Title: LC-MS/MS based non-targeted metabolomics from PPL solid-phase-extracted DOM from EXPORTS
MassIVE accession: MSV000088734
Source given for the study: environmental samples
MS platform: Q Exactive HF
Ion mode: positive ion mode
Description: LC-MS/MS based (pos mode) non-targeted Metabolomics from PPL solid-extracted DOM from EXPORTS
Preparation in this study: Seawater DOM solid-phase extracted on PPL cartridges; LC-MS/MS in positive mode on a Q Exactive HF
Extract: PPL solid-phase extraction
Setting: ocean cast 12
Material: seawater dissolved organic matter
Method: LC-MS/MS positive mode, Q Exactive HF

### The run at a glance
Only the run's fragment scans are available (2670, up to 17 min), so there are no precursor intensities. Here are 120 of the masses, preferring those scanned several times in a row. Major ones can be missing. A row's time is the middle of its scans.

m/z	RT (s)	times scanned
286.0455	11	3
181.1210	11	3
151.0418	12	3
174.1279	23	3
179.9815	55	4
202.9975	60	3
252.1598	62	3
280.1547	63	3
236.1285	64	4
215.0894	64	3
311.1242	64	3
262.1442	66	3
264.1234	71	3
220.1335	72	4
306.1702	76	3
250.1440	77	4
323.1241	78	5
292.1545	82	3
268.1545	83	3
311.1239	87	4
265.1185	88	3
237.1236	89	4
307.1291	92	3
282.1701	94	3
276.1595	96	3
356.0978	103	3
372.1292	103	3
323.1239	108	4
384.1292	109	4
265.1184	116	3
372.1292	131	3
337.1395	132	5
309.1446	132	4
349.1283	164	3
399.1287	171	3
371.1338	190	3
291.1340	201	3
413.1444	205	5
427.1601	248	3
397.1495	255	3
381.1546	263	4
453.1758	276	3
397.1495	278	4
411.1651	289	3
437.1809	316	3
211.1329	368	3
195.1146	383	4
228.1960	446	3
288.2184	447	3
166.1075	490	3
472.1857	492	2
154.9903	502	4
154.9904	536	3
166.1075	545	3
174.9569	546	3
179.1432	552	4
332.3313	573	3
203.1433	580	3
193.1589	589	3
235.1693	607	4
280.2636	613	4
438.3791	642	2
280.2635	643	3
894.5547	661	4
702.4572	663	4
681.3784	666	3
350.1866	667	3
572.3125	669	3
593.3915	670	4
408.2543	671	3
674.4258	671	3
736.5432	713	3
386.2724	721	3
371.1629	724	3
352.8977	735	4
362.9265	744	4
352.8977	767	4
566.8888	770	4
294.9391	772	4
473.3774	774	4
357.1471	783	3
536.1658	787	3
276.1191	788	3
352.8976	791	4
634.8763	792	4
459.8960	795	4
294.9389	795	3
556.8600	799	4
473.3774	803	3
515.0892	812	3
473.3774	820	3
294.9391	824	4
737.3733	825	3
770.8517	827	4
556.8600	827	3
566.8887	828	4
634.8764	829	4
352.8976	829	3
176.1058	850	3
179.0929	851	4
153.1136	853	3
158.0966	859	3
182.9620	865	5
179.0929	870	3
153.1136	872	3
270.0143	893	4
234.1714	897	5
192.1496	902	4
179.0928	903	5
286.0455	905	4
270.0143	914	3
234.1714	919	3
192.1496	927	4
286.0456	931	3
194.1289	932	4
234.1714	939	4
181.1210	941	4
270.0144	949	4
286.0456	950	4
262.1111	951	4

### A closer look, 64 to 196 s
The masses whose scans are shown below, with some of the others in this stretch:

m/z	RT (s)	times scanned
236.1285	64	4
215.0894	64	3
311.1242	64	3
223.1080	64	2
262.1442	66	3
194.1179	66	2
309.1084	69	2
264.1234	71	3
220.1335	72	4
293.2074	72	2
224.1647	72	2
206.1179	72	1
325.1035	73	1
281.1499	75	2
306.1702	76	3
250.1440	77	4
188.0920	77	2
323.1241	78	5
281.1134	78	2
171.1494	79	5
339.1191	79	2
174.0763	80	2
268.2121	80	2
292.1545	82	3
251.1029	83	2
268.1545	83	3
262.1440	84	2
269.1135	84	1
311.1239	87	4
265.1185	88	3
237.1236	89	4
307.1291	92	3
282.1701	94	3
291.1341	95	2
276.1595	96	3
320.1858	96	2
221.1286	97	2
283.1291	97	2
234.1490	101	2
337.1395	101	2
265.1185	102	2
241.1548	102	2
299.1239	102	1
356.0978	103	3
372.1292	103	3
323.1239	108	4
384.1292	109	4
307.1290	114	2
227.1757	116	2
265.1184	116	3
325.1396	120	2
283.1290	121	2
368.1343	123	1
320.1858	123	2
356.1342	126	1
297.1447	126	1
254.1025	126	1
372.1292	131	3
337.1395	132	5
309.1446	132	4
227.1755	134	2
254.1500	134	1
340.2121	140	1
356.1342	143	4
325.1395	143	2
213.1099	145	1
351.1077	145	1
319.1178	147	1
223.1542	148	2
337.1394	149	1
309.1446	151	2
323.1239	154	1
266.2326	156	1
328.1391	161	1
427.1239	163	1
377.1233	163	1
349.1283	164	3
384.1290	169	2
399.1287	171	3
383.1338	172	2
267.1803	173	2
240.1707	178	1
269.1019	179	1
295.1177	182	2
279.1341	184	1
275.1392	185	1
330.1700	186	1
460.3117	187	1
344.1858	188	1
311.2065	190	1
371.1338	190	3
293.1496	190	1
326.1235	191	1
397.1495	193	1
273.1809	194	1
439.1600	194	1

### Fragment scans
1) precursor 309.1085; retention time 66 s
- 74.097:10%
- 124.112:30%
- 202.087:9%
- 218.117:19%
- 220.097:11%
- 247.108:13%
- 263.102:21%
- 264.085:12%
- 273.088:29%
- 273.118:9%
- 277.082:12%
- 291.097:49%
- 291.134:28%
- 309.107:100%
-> Neutral losses: CH4O to 277.082, 2 H2O to 273.088. Fragments with one fitting formula: 124.112 C8H14N+, 74.097 C4H12N+. No confident formula. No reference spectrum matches.

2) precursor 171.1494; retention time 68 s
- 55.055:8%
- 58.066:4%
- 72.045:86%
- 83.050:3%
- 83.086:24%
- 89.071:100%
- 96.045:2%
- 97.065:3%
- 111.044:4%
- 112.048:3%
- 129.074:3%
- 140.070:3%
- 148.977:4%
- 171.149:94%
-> Likely formula C9H18N2O ([M+H]+, ion C9H19N2O+).
Ranked candidates for C9H18N2O [M+H]+:
  3-Cyclohexyl-1,1-dimethylurea, CN(C)C(=O)NC1CCCCC1 (0.14)
  none of these (0.86)
Peaks:
  m/z 55.055 C4H7+ (C5H12N2O lost)
  m/z 58.066 C3H8N+ (C6H11NO lost)
  m/z 72.045 C3H6NO+ (C6H13N lost)
  m/z 83.086 C6H11+ (C3H8N2O lost)
  m/z 89.071 C3H9N2O+ (C6H10 lost)
  m/z 171.149 C9H19N2O+ (precursor)

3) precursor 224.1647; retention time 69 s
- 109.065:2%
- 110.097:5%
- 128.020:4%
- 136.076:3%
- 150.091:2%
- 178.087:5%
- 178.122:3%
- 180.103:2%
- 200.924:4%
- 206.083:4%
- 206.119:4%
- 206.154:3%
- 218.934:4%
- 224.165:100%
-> Ion formula probably C13H22NO2+. A better scan would help confirm this.

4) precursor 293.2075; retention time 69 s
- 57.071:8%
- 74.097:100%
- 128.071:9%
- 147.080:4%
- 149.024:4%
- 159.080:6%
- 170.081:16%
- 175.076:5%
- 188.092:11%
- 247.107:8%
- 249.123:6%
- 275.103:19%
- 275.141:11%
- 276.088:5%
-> Ion formula probably C13H29N2O5+. Another ion of the same compound would help confirm this.
Peaks:
  m/z 57.071 C4H9+
  m/z 74.097 C4H12N+
  m/z 128.071 C6H10NO2+
  m/z 147.080 C10H11O+
  m/z 159.080 C11H11O+

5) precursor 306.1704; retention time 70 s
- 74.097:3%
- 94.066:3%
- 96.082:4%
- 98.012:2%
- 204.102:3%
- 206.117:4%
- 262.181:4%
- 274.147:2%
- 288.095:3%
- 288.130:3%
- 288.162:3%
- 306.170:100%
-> Ion formula probably C17H24NO4+.

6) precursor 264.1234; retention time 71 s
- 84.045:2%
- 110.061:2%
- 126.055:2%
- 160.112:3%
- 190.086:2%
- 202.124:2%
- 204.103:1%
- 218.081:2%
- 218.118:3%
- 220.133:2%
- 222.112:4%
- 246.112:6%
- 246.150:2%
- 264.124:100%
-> Likely formula C14H17NO4 ([M+H]+, ion C14H18NO4+).
Peaks:
  m/z 84.045 C4H6NO+ (C10H12O3 lost)
  m/z 110.061 C6H8NO+ (C8H10O3 lost)
  m/z 126.055 C6H8NO2+ (C8H10O2 lost)
  m/z 160.112 C11H14N+ (C3H4O4 lost)
  m/z 190.086 C11H12NO2+ (C3H6O2 lost)
  m/z 202.124 C13H16NO+ (CH2O3 lost)
  m/z 204.103 C12H14NO2+ (C2H4O2 lost)
  m/z 218.081 C12H12NO3+ (C2H6O lost)
  m/z 218.118 C13H16NO2+ (CH2O2 lost)
  m/z 264.124 C14H18NO4+ (precursor)

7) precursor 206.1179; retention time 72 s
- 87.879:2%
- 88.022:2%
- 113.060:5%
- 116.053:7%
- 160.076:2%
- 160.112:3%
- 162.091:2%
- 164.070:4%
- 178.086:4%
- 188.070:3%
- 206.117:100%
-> Likely formula C12H15NO2 ([M+H]+, ion C12H16NO2+).

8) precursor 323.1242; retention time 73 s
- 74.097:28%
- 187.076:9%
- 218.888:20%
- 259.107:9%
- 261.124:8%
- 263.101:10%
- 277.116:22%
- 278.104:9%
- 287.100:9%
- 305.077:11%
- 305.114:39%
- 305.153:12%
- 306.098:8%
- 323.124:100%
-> Ion formula probably C15H19N2O6+.
Peaks:
  m/z 74.097 C4H12N+
  m/z 187.076 C12H11O2+ (C3H8N2O4 lost)
  m/z 261.124 C14H17N2O3+ (CH2O3 lost)
  m/z 278.104 C14H16NO5+ (CH3NO lost)
  m/z 305.114 C15H17N2O5+ (H2O lost)
  m/z 306.098 C15H16NO6+ (NH3 lost)
  m/z 323.124 C15H19N2O6+ (precursor)

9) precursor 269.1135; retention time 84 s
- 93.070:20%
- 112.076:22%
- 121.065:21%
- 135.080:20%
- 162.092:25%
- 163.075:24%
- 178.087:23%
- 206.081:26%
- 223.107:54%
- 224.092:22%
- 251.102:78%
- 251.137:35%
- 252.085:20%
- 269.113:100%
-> Ion formula C12H17N2O5+; adduct and structure open.
Peaks:
  m/z 93.070 C7H9+ (C5H8N2O5 lost)
  m/z 112.076 C6H10NO+ (C6H7NO4 lost)
  m/z 121.065 C8H9O+ (C4H8N2O4 lost)
  m/z 135.080 C9H11O+ (C3H6N2O4 lost)
  m/z 162.092 C10H12NO+ (C2H5NO4 lost)
  m/z 163.075 C10H11O2+ (C2H6N2O3 lost)
  m/z 178.087 C10H12NO2+ (C2H5NO3 lost)
  m/z 206.081 C11H12NO3+ (CH5NO2 lost)
  m/z 269.113 C12H17N2O5+ (precursor)

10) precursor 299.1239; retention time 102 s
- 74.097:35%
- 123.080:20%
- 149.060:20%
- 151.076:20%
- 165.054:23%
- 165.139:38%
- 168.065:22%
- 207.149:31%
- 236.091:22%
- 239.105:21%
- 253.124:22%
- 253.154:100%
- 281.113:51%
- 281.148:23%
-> Ion formula probably C13H19N2O6+.
Peaks:
  m/z 74.097 C4H12N+
  m/z 123.080 C8H11O+ (C5H8N2O5 lost)
  m/z 149.060 C9H9O2+ (C4H10N2O4 lost)
  m/z 151.076 C9H11O2+ (C4H8N2O4 lost)
  m/z 165.054 C9H9O3+ (C4H10N2O3 lost)
  m/z 165.139 C10H17N2+ (C3H2O6 lost)

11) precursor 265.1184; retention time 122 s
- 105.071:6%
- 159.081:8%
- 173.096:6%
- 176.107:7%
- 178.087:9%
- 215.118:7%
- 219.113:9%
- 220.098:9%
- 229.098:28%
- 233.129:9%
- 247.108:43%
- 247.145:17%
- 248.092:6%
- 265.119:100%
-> Ion formula C13H17N2O4+; adduct and structure open.
Peaks:
  m/z 105.071 C8H9+ (C5H8N2O4 lost)
  m/z 159.081 C11H11O+ (C2H6N2O3 lost)
  m/z 173.096 C12H13O+ (CH4N2O3 lost)
  m/z 176.107 C11H14NO+ (C2H3NO3 lost)
  m/z 178.087 C10H12NO2+ (C3H5NO2 lost)
  m/z 220.098 C12H14NO3+ (CH3NO lost)
  m/z 229.098 C13H13N2O2+ (2 H2O lost)
  m/z 247.108 C13H15N2O3+ (H2O lost)
  m/z 265.119 C13H17N2O4+ (precursor)

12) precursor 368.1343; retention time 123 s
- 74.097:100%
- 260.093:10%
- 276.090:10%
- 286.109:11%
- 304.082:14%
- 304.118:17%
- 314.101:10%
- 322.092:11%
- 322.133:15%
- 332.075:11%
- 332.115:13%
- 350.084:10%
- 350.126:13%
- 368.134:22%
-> Ion formula probably C17H22NO8+. Another ion of the same compound would help confirm this.
Peaks:
  m/z 260.093 C14H14NO4+ (C3H8O4 lost)
  m/z 286.109 C16H16NO4+
  m/z 304.082 C15H14NO6+
  m/z 304.118 C16H18NO5+ (CH2O2 + H2O lost)
  m/z 322.092 C15H16NO7+ (C2H6O lost)
  m/z 332.115 C17H18NO6+ (2 H2O lost)
  m/z 368.134 C17H22NO8+ (precursor)

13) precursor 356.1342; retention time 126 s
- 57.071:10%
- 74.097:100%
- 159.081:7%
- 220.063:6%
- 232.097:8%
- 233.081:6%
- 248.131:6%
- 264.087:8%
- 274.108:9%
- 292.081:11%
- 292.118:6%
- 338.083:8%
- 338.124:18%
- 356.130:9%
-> Ion formula C16H22NO8+; adduct and structure open.
Peaks:
  m/z 57.071 C4H9+
  m/z 74.097 C4H12N+
  m/z 159.081 C11H11O+ (C5H11NO7 lost)
  m/z 232.097 C13H14NO3+ (C3H8O5 lost)
  m/z 264.087 C13H14NO5+ (C3H8O3 lost)
  m/z 274.108 C15H16NO4+
  m/z 338.124 C16H20NO7+ (H2O lost)

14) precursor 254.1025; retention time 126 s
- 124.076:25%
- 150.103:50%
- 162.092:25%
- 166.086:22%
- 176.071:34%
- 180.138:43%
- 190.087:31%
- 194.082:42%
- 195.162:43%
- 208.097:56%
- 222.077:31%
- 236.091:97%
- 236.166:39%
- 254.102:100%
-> Ion formula C12H16NO5+; adduct and structure open.

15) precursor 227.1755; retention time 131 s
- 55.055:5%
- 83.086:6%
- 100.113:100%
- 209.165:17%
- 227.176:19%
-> Ion formula C12H23N2O2+; adduct and structure open.
Peaks:
  m/z 55.055 C4H7+ (C8H16N2O2 lost)
  m/z 83.086 C6H11+ (C6H12N2O2 lost)
  m/z 100.113 C6H14N+ (C6H9NO2 lost)
  m/z 209.165 C12H21N2O+ (H2O lost)
  m/z 227.176 C12H23N2O2+ (precursor)

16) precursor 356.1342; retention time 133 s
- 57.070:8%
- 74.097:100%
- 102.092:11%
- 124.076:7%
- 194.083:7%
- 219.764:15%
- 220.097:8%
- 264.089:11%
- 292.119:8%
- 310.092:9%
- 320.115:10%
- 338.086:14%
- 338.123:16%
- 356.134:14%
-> Ion formula C16H22NO8+; adduct and structure open.
Peaks:
  m/z 57.070 C4H9+
  m/z 74.097 C4H12N+
  m/z 102.092 C5H12NO+
  m/z 124.076 C7H10NO+
  m/z 194.083 C10H12NO3+ (C6H10O5 lost)
  m/z 220.097 C12H14NO3+ (C4H8O5 lost)
  m/z 292.119 C15H18NO5+ (CH2O2 + H2O lost)
  m/z 320.115 C16H18NO6+ (2 H2O lost)
  m/z 356.134 C16H22NO8+ (precursor)

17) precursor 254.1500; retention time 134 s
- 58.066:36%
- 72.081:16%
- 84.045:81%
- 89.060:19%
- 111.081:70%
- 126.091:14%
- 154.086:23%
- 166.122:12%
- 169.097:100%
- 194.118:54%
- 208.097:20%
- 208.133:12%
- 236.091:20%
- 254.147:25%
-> Ion formula probably C12H20N3O3+. The call may need more than this one scan.
Peaks:
  m/z 58.066 C3H8N+ (C9H12N2O3 lost)
  m/z 72.081 C4H10N+ (C8H10N2O3 lost)
  m/z 84.045 C4H6NO+ (C8H14N2O2 lost)
  m/z 111.081 C7H11O+ (C5H9N3O2 lost)
  m/z 126.091 C7H12NO+ (C5H8N2O2 lost)
  m/z 166.122 C10H16NO+ (C2H4N2O2 lost)
  m/z 169.097 C8H13N2O2+ (C4H7NO lost)
  m/z 194.118 C11H16NO2+ (CH4N2O lost)
  m/z 208.097 C11H14NO3+ (CH6N2 lost)

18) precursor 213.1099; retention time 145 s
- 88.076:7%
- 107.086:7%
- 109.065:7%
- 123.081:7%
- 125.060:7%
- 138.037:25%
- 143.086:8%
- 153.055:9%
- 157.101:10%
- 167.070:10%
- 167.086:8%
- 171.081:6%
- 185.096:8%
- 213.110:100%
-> Neutral losses: C2H6O to 167.070. Fragments with one fitting formula: 88.076 C4H10NO+. No confident formula. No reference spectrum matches.

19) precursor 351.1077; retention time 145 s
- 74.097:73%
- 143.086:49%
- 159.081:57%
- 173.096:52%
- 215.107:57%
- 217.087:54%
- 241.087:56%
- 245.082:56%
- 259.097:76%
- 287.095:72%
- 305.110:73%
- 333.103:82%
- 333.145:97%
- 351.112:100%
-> Likely formula C17H18O8 ([M+H]+, ion C17H19O8+).
Peaks:
  m/z 143.086 C11H11+
  m/z 159.081 C11H11O+ (C6H8O7 lost)
  m/z 173.096 C12H13O+ (C5H6O7 lost)
  m/z 215.107 C14H15O2+ (C3H4O6 lost)
  m/z 217.087 C13H13O3+ (C4H6O5 lost)
  m/z 241.087 C15H13O3+ (C2H6O5 lost)
  m/z 245.082 C14H13O4+ (C3H6O4 lost)
  m/z 259.097 C15H15O4+ (C2H4O4 lost)
  m/z 351.112 C17H19O8+ (precursor)

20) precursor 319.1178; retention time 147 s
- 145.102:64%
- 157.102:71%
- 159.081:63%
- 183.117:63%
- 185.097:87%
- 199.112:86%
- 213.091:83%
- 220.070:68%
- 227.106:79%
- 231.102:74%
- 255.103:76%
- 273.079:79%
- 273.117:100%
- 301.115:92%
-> Ion formula probably C17H19O6+.
Peaks:
  m/z 145.102 C11H13+ (C6H6O6 lost)
  m/z 157.102 C12H13+ (C5H6O6 lost)
  m/z 159.081 C11H11O+ (C6H8O5 lost)
  m/z 183.117 C14H15+ (C3H4O6 lost)
  m/z 185.097 C13H13O+ (C4H6O5 lost)
  m/z 199.112 C14H15O+ (C3H4O5 lost)
  m/z 213.091 C14H13O2+ (C3H6O4 lost)
  m/z 231.102 C14H15O3+ (C3H4O3 lost)
  m/z 255.103 C16H15O3+ (CH2O2 + H2O lost)

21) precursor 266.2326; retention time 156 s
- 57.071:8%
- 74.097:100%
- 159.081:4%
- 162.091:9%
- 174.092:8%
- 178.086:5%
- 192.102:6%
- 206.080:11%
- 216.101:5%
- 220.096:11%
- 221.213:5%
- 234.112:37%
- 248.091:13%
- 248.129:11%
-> Ion formula probably C13H32NO4+. The call may need more than this one scan.
Peaks:
  m/z 57.071 C4H9+

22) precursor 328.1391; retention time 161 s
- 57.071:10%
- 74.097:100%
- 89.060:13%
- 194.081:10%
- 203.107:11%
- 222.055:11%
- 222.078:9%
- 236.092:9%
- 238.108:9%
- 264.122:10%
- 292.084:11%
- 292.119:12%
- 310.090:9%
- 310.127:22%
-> Ion formula probably C15H22NO7+.
Peaks:
  m/z 57.071 C4H9+
  m/z 74.097 C4H12N+
  m/z 89.060 C4H9O2+
  m/z 194.081 C10H12NO3+ (C5H10O4 lost)
  m/z 203.107 C13H15O2+ (C2H7NO5 lost)
  m/z 222.078 C11H12NO4+ (C4H10O3 lost)
  m/z 236.092 C12H14NO4+ (C3H8O3 lost)
  m/z 238.108 C12H16NO4+ (C3H6O3 lost)
  m/z 292.119 C15H18NO5+ (2 H2O lost)

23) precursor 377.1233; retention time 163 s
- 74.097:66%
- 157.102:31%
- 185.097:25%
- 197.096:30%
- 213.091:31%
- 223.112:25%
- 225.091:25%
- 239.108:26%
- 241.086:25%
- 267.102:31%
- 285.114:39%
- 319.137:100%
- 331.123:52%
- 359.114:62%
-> Neutral losses: H2O to 359.114. Fragments with one fitting formula: 157.102 C12H13+, 74.097 C4H12N+. No confident formula. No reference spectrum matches.

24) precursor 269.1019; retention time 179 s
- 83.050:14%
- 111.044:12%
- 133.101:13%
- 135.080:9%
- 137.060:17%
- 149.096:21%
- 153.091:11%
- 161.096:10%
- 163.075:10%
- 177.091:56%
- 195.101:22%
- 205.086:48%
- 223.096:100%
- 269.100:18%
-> Likely formula C13H16O6 ([M+H]+, ion C13H17O6+).
Peaks:
  m/z 83.050 C5H7O+ (C8H10O5 lost)
  m/z 111.044 C6H7O2+ (C7H10O4 lost)
  m/z 133.101 C10H13+ (C3H4O6 lost)
  m/z 135.080 C9H11O+ (C4H6O5 lost)
  m/z 137.060 C8H9O2+ (C5H8O4 lost)
  m/z 149.096 C10H13O+ (C3H4O5 lost)
  m/z 153.091 C9H13O2+ (C4H4O4 lost)
  m/z 161.096 C11H13O+ (C2H4O5 lost)
  m/z 163.075 C10H11O2+ (C3H6O4 lost)
  m/z 177.091 C11H13O2+ (C2H4O4 lost)
  m/z 195.101 C11H15O3+ (C2H2O3 lost)
  m/z 205.086 C12H13O3+ (CH2O2 + H2O lost)
  m/z 269.100 C13H17O6+ (precursor)

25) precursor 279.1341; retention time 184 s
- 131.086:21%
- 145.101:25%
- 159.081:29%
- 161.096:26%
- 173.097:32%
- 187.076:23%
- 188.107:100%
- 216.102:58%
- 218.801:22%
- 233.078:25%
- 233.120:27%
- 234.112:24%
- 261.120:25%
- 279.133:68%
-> Fragments with one fitting formula: 159.081 C11H11O+, 145.101 C11H13+, 131.086 C10H11+. No confident formula. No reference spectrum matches.

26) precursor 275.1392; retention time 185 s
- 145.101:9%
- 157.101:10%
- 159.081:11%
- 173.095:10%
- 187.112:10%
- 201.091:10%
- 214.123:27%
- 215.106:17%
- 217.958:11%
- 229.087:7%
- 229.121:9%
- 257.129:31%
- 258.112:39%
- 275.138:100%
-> Ion formula C15H19N2O3+; adduct and structure open.
Peaks:
  m/z 145.101 C11H13+ (C4H6N2O3 lost)
  m/z 157.101 C12H13+ (C3H6N2O3 lost)
  m/z 159.081 C11H11O+ (C4H8N2O2 lost)
  m/z 187.112 C13H15O+ (C2H4N2O2 lost)
  m/z 201.091 C13H13O2+ (C2H6N2O lost)
  m/z 214.123 C14H16NO+ (CH3NO2 lost)
  m/z 229.087 C14H13O3+ (CH6N2 lost)
  m/z 257.129 C15H17N2O2+ (H2O lost)
  m/z 275.138 C15H19N2O3+ (precursor)

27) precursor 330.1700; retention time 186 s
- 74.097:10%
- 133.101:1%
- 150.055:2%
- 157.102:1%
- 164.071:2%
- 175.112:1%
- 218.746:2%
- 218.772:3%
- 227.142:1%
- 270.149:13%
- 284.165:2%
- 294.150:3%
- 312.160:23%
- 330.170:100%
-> Ion formula C19H24NO4+; adduct and structure open.
Peaks:
  m/z 74.097 C4H12N+
  m/z 133.101 C10H13+ (C9H11NO4 lost)
  m/z 150.055 C8H8NO2+ (C11H16O2 lost)
  m/z 157.102 C12H13+ (C7H11NO4 lost)
  m/z 164.071 C9H10NO2+ (C10H14O2 lost)
  m/z 175.112 C12H15O+ (C7H9NO3 lost)
  m/z 270.149 C17H20NO2+ (C2H4O2 lost)
  m/z 284.165 C18H22NO2+ (CH2O2 lost)
  m/z 294.150 C19H20NO2+ (2 H2O lost)
  m/z 330.170 C19H24NO4+ (precursor)

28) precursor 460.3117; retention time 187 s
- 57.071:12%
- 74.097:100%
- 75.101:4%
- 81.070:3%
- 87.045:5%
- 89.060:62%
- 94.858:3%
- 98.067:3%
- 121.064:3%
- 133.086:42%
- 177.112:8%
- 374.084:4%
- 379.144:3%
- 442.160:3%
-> Ion formula probably C20H46NO10+.
Peaks:
  m/z 57.071 C4H9+
  m/z 87.045 C4H7O2+
  m/z 89.060 C4H9O2+
  m/z 133.086 C6H13O3+
  m/z 177.112 C8H17O4+

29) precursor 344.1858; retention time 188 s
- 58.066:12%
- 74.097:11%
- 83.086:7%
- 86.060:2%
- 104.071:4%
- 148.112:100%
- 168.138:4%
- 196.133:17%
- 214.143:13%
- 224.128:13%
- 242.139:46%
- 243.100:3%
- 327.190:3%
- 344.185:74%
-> Fragments with one fitting formula: 83.086 C6H11+, 74.097 C4H12N+, 58.066 C3H8N+. No confident formula. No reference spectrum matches.

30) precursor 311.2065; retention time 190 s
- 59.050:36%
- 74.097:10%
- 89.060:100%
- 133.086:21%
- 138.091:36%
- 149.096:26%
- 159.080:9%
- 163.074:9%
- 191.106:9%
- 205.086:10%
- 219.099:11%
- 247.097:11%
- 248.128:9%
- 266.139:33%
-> Fragments with one fitting formula: 133.086 C6H13O3+, 89.060 C4H9O2+, 74.097 C4H12N+. Commonly read as 133.086 (polyethylene glycol unit), 89.060 (polyethylene glycol unit), though other structures fit. No confident formula. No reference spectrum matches.

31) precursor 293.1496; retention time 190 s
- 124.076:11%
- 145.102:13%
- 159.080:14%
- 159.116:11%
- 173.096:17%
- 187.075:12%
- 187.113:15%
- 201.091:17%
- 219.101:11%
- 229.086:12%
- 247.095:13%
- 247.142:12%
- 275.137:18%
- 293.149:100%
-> Ion formula probably C15H21N2O4+. A better scan would help confirm this.
Peaks:
  m/z 124.076 C7H10NO+ (C8H11NO3 lost)
  m/z 145.102 C11H13+ (C4H8N2O4 lost)
  m/z 159.080 C11H11O+ (C4H10N2O3 lost)
  m/z 159.116 C12H15+ (C3H6N2O4 lost)
  m/z 173.096 C12H13O+ (C3H8N2O3 lost)
  m/z 187.075 C12H11O2+ (C3H10N2O2 lost)
  m/z 187.113 C13H15O+ (C2H6N2O3 lost)
  m/z 229.086 C14H13O3+
  m/z 293.149 C15H21N2O4+ (precursor)

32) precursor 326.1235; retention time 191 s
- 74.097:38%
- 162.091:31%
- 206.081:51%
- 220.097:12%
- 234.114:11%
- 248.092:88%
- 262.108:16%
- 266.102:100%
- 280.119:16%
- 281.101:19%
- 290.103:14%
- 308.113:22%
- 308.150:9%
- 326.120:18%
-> Likely formula C15H19NO7 ([M+H]+, ion C15H20NO7+).
Peaks:
  m/z 74.097 C4H12N+
  m/z 162.091 C10H12NO+ (C5H8O6 lost)
  m/z 206.081 C11H12NO3+ (C4H8O4 lost)
  m/z 220.097 C12H14NO3+ (C3H6O4 lost)
  m/z 234.114 C13H16NO3+ (C2H4O4 lost)
  m/z 248.092 C13H14NO4+ (C2H6O3 lost)
  m/z 262.108 C14H16NO4+ (CH2O2 + H2O lost)
  m/z 280.119 C14H18NO5+ (CH2O2 lost)
  m/z 290.103 C15H16NO5+ (2 H2O lost)
  m/z 308.113 C15H18NO6+ (H2O lost)

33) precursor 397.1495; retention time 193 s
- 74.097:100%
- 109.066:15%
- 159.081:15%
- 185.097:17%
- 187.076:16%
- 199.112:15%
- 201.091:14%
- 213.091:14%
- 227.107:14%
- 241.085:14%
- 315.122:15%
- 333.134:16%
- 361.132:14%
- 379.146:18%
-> Likely formula C19H24O9 ([M+H]+, ion C19H25O9+).
Peaks:
  m/z 109.066 C7H9O+
  m/z 159.081 C11H11O+
  m/z 185.097 C13H13O+
  m/z 187.076 C12H11O2+
  m/z 199.112 C14H15O+ (C5H10O8 lost)
  m/z 201.091 C13H13O2+ (C6H12O7 lost)
  m/z 213.091 C14H13O2+ (C5H12O7 lost)
  m/z 227.107 C15H15O2+ (C4H10O7 lost)
  m/z 333.134 C18H21O6+ (CH2O2 + H2O lost)

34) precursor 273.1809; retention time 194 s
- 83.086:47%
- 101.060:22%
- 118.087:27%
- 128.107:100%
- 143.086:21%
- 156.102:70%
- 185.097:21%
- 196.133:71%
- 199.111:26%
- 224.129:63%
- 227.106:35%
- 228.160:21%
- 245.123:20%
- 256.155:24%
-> Ion formula probably C13H25N2O4+.
Peaks:
  m/z 83.086 C6H11+ (C7H14N2O4 lost)
  m/z 101.060 C5H9O2+ (C8H16N2O2 lost)
  m/z 118.087 C5H12NO2+ (C8H13NO2 lost)
  m/z 128.107 C7H14NO+ (C6H11NO3 lost)
  m/z 143.086 C11H11+
  m/z 156.102 C8H14NO2+ (C5H11NO2 lost)
  m/z 196.133 C11H18NO2+ (C2H7NO2 lost)
  m/z 224.129 C12H18NO3+
  m/z 228.160 C12H22NO3+ (CH3NO lost)
  m/z 256.155 C13H22NO4+ (NH3 lost)

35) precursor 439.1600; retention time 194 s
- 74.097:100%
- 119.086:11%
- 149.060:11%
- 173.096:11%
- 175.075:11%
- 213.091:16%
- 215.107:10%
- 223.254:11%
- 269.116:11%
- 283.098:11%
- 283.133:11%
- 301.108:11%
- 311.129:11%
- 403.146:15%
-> Ion formula probably C21H27O10+. A better scan would help confirm this. Some main peaks are unassigned, so the spectrum may be mixed.

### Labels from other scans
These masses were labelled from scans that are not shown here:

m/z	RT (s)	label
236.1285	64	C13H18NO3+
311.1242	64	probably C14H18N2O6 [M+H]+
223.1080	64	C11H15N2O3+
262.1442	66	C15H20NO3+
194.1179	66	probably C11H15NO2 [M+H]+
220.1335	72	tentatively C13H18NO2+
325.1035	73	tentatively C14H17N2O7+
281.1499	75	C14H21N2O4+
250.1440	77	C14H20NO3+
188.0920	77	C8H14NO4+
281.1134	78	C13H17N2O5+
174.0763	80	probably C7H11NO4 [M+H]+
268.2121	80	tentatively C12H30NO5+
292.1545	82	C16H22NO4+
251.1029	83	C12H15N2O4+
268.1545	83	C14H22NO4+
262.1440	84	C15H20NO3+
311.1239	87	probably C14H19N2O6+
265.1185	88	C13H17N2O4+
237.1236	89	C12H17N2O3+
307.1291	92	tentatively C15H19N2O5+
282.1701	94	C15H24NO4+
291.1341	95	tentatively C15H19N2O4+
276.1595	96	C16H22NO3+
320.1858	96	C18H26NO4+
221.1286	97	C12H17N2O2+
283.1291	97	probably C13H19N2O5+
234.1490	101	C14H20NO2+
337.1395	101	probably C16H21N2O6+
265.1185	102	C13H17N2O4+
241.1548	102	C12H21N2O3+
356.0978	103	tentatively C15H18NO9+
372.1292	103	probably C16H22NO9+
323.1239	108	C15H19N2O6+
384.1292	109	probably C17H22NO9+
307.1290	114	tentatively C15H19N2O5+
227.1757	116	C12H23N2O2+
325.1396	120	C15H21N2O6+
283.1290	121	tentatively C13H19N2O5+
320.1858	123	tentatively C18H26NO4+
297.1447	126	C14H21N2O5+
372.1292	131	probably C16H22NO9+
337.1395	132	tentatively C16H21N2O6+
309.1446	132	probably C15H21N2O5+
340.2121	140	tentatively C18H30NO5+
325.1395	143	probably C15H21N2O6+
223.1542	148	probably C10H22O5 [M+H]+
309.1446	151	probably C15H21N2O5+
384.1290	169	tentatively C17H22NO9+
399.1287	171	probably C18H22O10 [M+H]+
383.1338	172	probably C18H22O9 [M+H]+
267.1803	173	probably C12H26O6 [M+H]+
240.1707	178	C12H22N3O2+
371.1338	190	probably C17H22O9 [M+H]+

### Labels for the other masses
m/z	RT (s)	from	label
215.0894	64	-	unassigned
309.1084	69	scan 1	unassigned
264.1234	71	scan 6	probably C14H17NO4 [M+H]+
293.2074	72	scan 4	tentatively C13H29N2O5+
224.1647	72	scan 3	tentatively C13H22NO2+
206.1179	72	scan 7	probably C12H15NO2 [M+H]+
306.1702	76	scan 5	tentatively C17H24NO4+
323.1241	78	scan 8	tentatively C15H19N2O6+
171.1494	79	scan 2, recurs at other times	probably C9H18N2O [M+H]+ (perhaps background, or a peak's tail)
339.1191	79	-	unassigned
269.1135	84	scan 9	C12H17N2O5+
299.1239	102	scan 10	tentatively C13H19N2O6+
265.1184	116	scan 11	C13H17N2O4+
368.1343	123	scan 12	tentatively C17H22NO8+
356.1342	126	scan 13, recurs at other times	C16H22NO8+ (perhaps background, or a peak's tail)
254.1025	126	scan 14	probably C12H16NO5+
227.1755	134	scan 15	C12H23N2O2+
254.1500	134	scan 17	tentatively C12H20N3O3+
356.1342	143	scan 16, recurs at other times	C16H22NO8+ (perhaps background, or a peak's tail)
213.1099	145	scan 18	unassigned
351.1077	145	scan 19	probably C17H18O8 [M+H]+
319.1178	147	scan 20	tentatively C17H19O6+
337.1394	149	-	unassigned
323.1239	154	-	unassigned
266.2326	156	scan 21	tentatively C13H32NO4+
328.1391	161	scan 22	tentatively C15H22NO7+
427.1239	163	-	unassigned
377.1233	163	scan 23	unassigned
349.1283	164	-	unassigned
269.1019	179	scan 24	probably C13H16O6 [M+H]+
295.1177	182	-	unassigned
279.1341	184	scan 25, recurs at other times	unassigned (perhaps background, or a peak's tail)
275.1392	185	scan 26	C15H19N2O3+
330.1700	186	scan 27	C19H24NO4+
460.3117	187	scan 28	tentatively C20H46NO10+, in a PEG-type series, so probably a contaminant
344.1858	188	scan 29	unassigned
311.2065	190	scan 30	unassigned
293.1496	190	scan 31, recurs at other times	tentatively C15H21N2O4+ (perhaps background, or a peak's tail)
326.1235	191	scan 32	probably C15H19NO7 [M+H]+
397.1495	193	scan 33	probably C19H24O9 [M+H]+
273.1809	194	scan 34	tentatively C13H25N2O4+
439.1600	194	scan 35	tentatively C21H27O10+ (the spectrum may be mixed)